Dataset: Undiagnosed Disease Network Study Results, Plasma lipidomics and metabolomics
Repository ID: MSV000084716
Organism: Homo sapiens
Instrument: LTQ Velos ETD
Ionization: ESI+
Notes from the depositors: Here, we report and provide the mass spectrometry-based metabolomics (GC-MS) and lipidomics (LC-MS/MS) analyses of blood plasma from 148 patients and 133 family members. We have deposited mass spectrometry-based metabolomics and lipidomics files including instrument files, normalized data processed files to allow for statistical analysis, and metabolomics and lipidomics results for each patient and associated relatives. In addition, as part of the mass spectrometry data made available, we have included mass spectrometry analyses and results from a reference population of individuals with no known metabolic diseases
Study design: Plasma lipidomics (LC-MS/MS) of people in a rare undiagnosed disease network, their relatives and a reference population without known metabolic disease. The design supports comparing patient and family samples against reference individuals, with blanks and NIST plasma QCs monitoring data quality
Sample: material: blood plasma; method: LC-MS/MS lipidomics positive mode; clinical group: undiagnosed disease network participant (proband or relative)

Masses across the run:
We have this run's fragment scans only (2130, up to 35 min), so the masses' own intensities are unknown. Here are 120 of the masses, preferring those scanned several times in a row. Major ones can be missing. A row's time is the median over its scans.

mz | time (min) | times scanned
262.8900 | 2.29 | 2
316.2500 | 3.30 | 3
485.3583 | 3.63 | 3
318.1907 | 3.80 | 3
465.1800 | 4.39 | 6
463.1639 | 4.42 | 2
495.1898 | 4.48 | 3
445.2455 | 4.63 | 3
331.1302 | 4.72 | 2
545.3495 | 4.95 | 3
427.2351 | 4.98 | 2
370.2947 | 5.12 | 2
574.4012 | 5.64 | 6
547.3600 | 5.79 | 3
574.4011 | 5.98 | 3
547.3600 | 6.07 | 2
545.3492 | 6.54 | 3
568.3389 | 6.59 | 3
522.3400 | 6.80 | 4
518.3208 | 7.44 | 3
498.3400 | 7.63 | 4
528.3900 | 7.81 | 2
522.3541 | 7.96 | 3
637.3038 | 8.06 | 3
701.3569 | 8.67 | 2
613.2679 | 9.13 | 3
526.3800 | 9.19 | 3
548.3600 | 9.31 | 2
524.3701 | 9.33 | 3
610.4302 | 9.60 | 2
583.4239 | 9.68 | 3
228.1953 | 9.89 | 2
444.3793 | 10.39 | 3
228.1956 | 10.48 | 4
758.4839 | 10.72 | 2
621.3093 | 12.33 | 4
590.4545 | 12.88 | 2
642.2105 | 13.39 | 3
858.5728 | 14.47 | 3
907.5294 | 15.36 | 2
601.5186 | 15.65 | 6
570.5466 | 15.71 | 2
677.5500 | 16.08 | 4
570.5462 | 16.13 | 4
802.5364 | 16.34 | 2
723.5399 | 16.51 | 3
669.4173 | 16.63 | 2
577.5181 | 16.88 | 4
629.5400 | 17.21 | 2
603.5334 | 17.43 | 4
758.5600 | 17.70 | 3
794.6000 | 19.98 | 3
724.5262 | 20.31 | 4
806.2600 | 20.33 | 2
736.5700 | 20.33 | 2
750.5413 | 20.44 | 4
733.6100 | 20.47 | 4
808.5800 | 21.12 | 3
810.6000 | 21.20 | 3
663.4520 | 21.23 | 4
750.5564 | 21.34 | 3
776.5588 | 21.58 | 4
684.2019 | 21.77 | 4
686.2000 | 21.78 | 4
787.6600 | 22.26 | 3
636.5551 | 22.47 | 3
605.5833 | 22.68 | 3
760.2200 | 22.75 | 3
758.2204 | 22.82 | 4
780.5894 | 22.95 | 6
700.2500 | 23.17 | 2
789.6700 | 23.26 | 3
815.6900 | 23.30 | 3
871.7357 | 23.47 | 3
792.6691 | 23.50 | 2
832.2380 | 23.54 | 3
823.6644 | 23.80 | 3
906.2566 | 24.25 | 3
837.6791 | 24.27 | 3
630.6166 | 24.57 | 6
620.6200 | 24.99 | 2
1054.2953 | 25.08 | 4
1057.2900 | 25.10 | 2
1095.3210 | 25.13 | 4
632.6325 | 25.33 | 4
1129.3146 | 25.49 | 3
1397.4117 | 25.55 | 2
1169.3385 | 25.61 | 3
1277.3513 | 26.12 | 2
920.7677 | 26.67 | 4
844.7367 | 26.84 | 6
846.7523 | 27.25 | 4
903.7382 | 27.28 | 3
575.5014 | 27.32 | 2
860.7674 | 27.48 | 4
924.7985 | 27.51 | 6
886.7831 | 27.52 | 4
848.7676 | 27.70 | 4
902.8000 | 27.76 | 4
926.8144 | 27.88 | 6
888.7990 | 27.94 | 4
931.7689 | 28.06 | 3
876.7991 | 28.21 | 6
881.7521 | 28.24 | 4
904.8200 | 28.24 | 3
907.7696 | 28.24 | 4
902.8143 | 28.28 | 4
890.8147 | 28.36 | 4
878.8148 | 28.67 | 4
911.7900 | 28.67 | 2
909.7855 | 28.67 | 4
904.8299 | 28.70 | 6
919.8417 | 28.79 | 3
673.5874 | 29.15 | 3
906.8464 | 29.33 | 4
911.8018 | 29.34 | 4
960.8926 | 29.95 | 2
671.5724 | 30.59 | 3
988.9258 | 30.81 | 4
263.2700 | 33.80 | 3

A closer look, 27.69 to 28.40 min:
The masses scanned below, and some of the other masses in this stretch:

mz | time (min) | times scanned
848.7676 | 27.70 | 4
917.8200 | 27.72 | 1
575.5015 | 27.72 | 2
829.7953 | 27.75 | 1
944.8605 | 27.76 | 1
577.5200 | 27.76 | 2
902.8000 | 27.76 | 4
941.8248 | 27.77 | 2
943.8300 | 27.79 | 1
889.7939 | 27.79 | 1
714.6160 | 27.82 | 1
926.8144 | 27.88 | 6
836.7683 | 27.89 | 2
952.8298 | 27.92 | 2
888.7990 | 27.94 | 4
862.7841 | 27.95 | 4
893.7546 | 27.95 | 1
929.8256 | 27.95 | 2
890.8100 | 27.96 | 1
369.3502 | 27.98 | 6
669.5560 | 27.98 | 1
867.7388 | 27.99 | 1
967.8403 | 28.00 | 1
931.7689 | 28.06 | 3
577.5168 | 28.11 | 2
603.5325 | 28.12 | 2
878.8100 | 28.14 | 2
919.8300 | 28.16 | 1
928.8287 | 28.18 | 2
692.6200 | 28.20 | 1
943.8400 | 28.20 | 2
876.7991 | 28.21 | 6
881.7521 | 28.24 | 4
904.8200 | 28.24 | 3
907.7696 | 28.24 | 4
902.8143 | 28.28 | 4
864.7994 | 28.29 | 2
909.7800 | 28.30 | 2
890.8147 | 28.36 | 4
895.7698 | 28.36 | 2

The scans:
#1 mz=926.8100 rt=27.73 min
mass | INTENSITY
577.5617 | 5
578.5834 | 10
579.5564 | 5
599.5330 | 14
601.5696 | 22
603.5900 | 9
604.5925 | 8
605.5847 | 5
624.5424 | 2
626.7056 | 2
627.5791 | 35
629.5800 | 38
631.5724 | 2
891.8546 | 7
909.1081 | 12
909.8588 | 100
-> Tentative composition C59H108NO6+. A better scan would help confirm this. Much of the strong signal is not assigned to this ion.

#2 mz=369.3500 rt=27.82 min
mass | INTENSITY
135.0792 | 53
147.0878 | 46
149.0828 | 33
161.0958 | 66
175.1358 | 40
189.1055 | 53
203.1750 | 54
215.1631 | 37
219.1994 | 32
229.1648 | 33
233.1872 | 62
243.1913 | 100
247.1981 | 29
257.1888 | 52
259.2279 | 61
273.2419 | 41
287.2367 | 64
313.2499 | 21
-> The ion is C27H45+. A better scan would help confirm this. Much of the strong signal is not assigned to this ion.

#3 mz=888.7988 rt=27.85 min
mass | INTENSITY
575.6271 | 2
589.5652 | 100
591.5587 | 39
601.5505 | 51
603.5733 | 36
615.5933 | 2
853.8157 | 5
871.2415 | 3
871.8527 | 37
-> Tentative composition C56H106NO6+.

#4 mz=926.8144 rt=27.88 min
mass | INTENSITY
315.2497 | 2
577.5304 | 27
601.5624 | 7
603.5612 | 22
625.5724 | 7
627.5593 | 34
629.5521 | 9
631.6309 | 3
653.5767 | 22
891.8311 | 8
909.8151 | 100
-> Tentative composition C59H108NO6+.
Assigned peaks:
- 909.8151 C59H107NO5+•
- 653.5767 C43H75NO3+•
- 629.5521 C41H73O4+
- 627.5593 C41H73NO3+•

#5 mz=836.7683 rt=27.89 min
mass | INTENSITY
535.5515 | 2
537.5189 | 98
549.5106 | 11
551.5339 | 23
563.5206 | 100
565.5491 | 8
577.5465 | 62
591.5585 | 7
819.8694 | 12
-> The ion is C52H102NO6+. A better scan would help confirm this.

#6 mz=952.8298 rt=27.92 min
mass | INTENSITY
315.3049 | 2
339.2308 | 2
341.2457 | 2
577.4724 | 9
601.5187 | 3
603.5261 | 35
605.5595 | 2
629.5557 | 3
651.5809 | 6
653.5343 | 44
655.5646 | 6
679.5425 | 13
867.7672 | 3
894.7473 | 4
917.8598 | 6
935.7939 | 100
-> The ion is C61H110NO6+. A better scan would help confirm this.

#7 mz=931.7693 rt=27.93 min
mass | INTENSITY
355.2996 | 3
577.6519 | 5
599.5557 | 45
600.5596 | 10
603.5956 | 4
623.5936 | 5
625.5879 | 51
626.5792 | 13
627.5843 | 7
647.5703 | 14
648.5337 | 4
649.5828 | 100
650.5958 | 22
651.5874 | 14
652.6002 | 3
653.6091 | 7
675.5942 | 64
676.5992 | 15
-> The ion is C59H104NaO6+. Likely class: Glycerolipids. A better scan would help confirm this.
Assigned peaks:
- 675.5942 C43H79O5+
- 653.6091 C41H81O5+
- 650.5958 C43H79NaO2+•
- 625.5879 C41H78NaO2+
- 599.5557 C44H71+

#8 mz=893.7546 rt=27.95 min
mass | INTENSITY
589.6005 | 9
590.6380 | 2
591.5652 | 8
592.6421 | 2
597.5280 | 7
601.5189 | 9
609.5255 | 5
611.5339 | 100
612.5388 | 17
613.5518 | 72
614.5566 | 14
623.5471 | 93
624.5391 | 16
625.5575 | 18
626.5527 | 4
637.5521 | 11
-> The ion is C56H102NaO6+. A better scan would help confirm this.

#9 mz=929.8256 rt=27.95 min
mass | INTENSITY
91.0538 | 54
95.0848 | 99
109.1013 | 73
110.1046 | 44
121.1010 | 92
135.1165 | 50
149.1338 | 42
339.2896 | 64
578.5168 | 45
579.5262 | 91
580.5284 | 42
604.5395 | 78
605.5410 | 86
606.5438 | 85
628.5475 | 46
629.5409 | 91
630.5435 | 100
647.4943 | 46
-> Tentative composition C58H109N2O6+. Another ion of the same compound would help confirm this.

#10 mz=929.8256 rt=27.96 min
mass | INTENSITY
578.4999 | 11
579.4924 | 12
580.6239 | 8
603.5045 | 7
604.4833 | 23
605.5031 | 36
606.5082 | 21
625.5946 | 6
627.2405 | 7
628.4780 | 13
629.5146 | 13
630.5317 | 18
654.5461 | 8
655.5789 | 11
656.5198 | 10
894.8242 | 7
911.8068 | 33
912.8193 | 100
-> Tentative composition C58H109N2O6+. Another ion of the same compound would help confirm this.

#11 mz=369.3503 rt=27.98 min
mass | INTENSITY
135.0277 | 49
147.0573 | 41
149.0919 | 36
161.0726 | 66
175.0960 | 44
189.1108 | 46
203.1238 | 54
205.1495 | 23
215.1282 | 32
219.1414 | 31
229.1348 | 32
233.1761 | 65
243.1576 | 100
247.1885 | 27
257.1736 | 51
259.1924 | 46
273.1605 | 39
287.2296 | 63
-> The ion is C27H45+. A better scan would help confirm this. Much of the strong signal is not assigned to this ion.

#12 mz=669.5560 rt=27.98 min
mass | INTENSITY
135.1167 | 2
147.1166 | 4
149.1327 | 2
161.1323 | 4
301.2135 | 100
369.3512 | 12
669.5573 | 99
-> A weak lead: CE 18:3, C45H74O2, [M+Na]+.
Assigned peaks:
- 669.5573 C45H74NaO2+ precursor
- 369.3512 C27H45+
- 301.2135 C18H30NaO2+

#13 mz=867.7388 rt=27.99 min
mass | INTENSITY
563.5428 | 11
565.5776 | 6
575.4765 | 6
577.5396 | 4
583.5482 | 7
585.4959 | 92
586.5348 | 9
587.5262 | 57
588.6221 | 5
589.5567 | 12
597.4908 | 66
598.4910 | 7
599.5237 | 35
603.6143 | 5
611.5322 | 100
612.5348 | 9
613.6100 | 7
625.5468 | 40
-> Tentative composition C54H100NaO6+. A better scan would help confirm this.

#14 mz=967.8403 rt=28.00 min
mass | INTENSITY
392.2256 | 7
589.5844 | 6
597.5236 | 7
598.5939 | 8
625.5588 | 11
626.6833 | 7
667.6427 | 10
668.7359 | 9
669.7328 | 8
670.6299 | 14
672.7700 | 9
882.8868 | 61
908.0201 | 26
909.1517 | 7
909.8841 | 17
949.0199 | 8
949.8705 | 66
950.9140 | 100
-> Tentative composition C61H111N2O6+. Another ion of the same compound would help confirm this.

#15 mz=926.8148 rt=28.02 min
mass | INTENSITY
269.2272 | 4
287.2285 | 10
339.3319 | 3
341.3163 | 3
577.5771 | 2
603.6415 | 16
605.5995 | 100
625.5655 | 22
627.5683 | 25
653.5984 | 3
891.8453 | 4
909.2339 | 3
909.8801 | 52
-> Tentative composition C59H108NO6+.
Assigned peaks:
- 627.5683 C42H75O3+
- 605.5995 C44H77+
- 603.6415 C42H83O+
- 269.2272 C20H29+

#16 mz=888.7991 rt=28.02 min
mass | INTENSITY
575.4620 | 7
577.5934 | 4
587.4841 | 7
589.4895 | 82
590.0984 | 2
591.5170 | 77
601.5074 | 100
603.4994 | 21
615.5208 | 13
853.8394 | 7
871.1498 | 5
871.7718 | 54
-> Tentative composition C56H106NO6+.
Assigned peaks:
- 871.7718 C56H103O6+ (NH3 lost)
- 615.5208 C39H69NO4+•
- 603.4994 C38H67O5+
- 601.5074 C38H67NO4+•
- 577.5934 C39H77O2+

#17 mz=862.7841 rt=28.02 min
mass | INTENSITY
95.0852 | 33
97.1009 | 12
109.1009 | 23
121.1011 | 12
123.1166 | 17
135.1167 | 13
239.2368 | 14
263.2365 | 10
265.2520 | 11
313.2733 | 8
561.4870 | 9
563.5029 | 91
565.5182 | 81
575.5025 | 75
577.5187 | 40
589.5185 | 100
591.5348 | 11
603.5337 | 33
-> Lipid: TG 51:2 (C54H100O6, [M+NH4]+). Only the total of carbons and double bonds is known.
Assigned peaks:
- 603.5337 C39H71O4+
- 591.5348 C38H71O4+
- 589.5185 C38H69O4+
- 577.5187 C37H69O4+
- 575.5025 C37H67O4+
- 565.5182 C36H69O4+
- 563.5029 C36H67O4+
- 561.4870 C36H65O4+
- 313.2733 C19H37O3+
- 265.2520 C18H33O+
- 263.2365 C18H31O+
- 239.2368 C16H31O+
- 135.1167 C10H15+
- 123.1166 C9H15+
- 121.1011 C9H13+
- 109.1009 C8H13+
- 97.1009 C7H13+
- 95.0852 C7H11+

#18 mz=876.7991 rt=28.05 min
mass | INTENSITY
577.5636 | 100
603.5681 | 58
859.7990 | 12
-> The ion is C55H106NO6+. A better scan would help confirm this.

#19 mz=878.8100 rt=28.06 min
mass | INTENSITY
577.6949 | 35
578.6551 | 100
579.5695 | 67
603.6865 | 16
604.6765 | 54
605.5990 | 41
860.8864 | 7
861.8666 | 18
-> Tentative composition C55H106NO6+. The selected precursor is its M+2 isotope peak.

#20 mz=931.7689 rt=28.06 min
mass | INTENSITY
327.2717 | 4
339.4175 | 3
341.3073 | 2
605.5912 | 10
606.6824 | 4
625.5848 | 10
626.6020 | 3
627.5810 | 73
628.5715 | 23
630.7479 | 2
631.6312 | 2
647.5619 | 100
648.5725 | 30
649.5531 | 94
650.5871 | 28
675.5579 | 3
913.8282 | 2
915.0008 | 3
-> Likely formula C59H104O6 ([M+Na]+, ion C59H104NaO6+). Likely class: Glycerolipids. A better scan would help confirm this.
Assigned peaks:
- 647.5619 C41H75O5+

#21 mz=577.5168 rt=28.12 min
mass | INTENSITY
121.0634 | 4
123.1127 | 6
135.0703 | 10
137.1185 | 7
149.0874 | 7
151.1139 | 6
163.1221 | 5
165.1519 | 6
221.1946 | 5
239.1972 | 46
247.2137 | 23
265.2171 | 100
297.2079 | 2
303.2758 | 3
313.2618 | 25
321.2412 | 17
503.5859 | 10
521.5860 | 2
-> Tentative composition C37H69O4+. A better scan would help confirm this.
Assigned peaks:
- 321.2412 C20H33O3+
- 265.2171 C17H29O2+

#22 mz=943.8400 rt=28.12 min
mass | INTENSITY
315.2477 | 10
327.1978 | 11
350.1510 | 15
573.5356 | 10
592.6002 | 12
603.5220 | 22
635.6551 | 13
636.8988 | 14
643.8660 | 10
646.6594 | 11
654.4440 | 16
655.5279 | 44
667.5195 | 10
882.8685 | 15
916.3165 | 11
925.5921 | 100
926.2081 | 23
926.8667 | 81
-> Tentative composition C59H111N2O6+. Another ion of the same compound would help confirm this. Much of the strong signal is not assigned to this ion.

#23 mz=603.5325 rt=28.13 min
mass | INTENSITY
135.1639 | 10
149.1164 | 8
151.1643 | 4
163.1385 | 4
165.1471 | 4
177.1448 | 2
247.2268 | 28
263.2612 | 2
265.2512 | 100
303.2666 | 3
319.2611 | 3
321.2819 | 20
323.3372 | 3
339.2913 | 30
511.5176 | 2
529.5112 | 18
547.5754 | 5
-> The ion is C39H71O4+. A better scan would help confirm this.

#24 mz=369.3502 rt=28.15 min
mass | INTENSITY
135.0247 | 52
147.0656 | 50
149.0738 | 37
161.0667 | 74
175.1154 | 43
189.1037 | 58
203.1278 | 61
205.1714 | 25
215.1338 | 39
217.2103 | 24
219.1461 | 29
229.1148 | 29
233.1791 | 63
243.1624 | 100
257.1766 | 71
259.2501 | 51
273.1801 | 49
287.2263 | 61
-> The ion is C27H45+. A better scan would help confirm this. Much of the strong signal is not assigned to this ion.

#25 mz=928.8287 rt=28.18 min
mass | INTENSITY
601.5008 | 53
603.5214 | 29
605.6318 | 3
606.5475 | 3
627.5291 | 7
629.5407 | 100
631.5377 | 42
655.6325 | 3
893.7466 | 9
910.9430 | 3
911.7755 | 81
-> The ion is C59H110NO6+.

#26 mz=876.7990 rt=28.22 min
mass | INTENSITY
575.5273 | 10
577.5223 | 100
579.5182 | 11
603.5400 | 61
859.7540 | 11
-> The ion is C55H106NO6+. A better scan would help confirm this.

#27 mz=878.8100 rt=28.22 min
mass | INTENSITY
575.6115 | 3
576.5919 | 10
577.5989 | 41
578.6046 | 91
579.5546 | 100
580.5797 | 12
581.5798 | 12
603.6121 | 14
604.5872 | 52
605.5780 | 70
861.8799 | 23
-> Tentative composition C55H106NO6+. The selected precursor is its M+2 isotope peak.

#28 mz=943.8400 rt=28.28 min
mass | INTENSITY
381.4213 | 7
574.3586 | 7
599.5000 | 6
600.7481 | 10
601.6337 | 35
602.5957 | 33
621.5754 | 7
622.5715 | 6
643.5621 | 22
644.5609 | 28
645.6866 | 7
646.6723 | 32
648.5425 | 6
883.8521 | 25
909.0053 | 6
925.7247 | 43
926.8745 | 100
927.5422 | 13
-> Tentative composition C59H111N2O6+. Another ion of the same compound would help confirm this.

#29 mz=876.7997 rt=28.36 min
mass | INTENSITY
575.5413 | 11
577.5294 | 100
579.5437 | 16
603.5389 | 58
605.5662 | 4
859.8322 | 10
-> Tentative composition C55H106NO6+. A better scan would help confirm this.

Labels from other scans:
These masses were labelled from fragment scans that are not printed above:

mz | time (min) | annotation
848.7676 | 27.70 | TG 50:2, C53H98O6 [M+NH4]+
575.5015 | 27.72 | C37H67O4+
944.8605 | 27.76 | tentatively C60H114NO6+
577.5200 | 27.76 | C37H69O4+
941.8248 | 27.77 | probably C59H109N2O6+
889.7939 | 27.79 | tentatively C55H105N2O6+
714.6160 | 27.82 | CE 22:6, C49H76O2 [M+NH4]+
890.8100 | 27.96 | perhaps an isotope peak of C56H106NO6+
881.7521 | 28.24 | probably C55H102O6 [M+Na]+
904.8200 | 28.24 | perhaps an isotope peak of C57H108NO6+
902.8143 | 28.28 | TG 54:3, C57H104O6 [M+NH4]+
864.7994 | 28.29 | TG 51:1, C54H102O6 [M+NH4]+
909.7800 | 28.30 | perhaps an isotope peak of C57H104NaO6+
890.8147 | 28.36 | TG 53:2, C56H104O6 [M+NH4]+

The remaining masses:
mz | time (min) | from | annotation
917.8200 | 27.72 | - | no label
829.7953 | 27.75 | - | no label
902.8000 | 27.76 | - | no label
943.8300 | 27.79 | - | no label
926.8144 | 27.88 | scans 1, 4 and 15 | tentatively C59H108NO6+ (the spectrum may be mixed)
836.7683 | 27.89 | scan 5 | probably C52H102NO6+
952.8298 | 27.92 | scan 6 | probably C61H110NO6+
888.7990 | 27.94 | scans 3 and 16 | tentatively C56H106NO6+
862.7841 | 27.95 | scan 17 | TG 51:2, C54H100O6 [M+NH4]+
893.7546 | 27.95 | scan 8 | probably C56H102NaO6+
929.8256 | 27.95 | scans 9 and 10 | tentatively C58H109N2O6+
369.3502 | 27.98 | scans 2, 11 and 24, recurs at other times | probably C27H45+ (the spectrum may be mixed) (perhaps background, or a peak's tail)
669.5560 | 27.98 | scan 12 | tentatively CE 18:3, C45H74O2 [M+Na]+
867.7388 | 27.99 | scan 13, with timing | probably [M+Na]+ of the molecule that gives 862.7841 (TG 51:2)
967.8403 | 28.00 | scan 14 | tentatively C61H111N2O6+
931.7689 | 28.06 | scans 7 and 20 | probably C59H104O6 [M+Na]+
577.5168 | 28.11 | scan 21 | tentatively C37H69O4+
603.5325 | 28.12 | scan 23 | probably C39H71O4+
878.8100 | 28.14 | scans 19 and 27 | perhaps an isotope peak of C55H106NO6+
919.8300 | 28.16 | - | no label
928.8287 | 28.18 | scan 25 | probably C59H110NO6+
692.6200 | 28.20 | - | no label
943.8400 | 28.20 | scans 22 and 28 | tentatively C59H111N2O6+ (the spectrum may be mixed)
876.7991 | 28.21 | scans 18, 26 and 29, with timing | probably [M+NH4]+ of the molecule that gives 881.7521 (C55H102O6)
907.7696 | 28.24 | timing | probably [M+Na]+ of the molecule that gives 902.8143 (TG 54:3)
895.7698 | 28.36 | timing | probably [M+Na]+ of the molecule that gives 890.8147 (TG 53:2)

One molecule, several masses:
- At 27.95 min, 2 masses probably come from one molecule, TG 51:2 (C54H100O6): 862.7841 [M+NH4]+ and 867.7388 [M+Na]+.
- At 28.24 min, 2 masses probably come from one molecule, C55H102O6: 881.7521 [M+Na]+ and 876.7991 [M+NH4]+.
- At 28.28 min, 2 masses probably come from one molecule, TG 54:3 (C57H104O6): 902.8143 [M+NH4]+ and 907.7696 [M+Na]+.
- At 28.36 min, 2 masses probably come from one molecule, TG 53:2 (C56H104O6): 890.8147 [M+NH4]+ and 895.7698 [M+Na]+.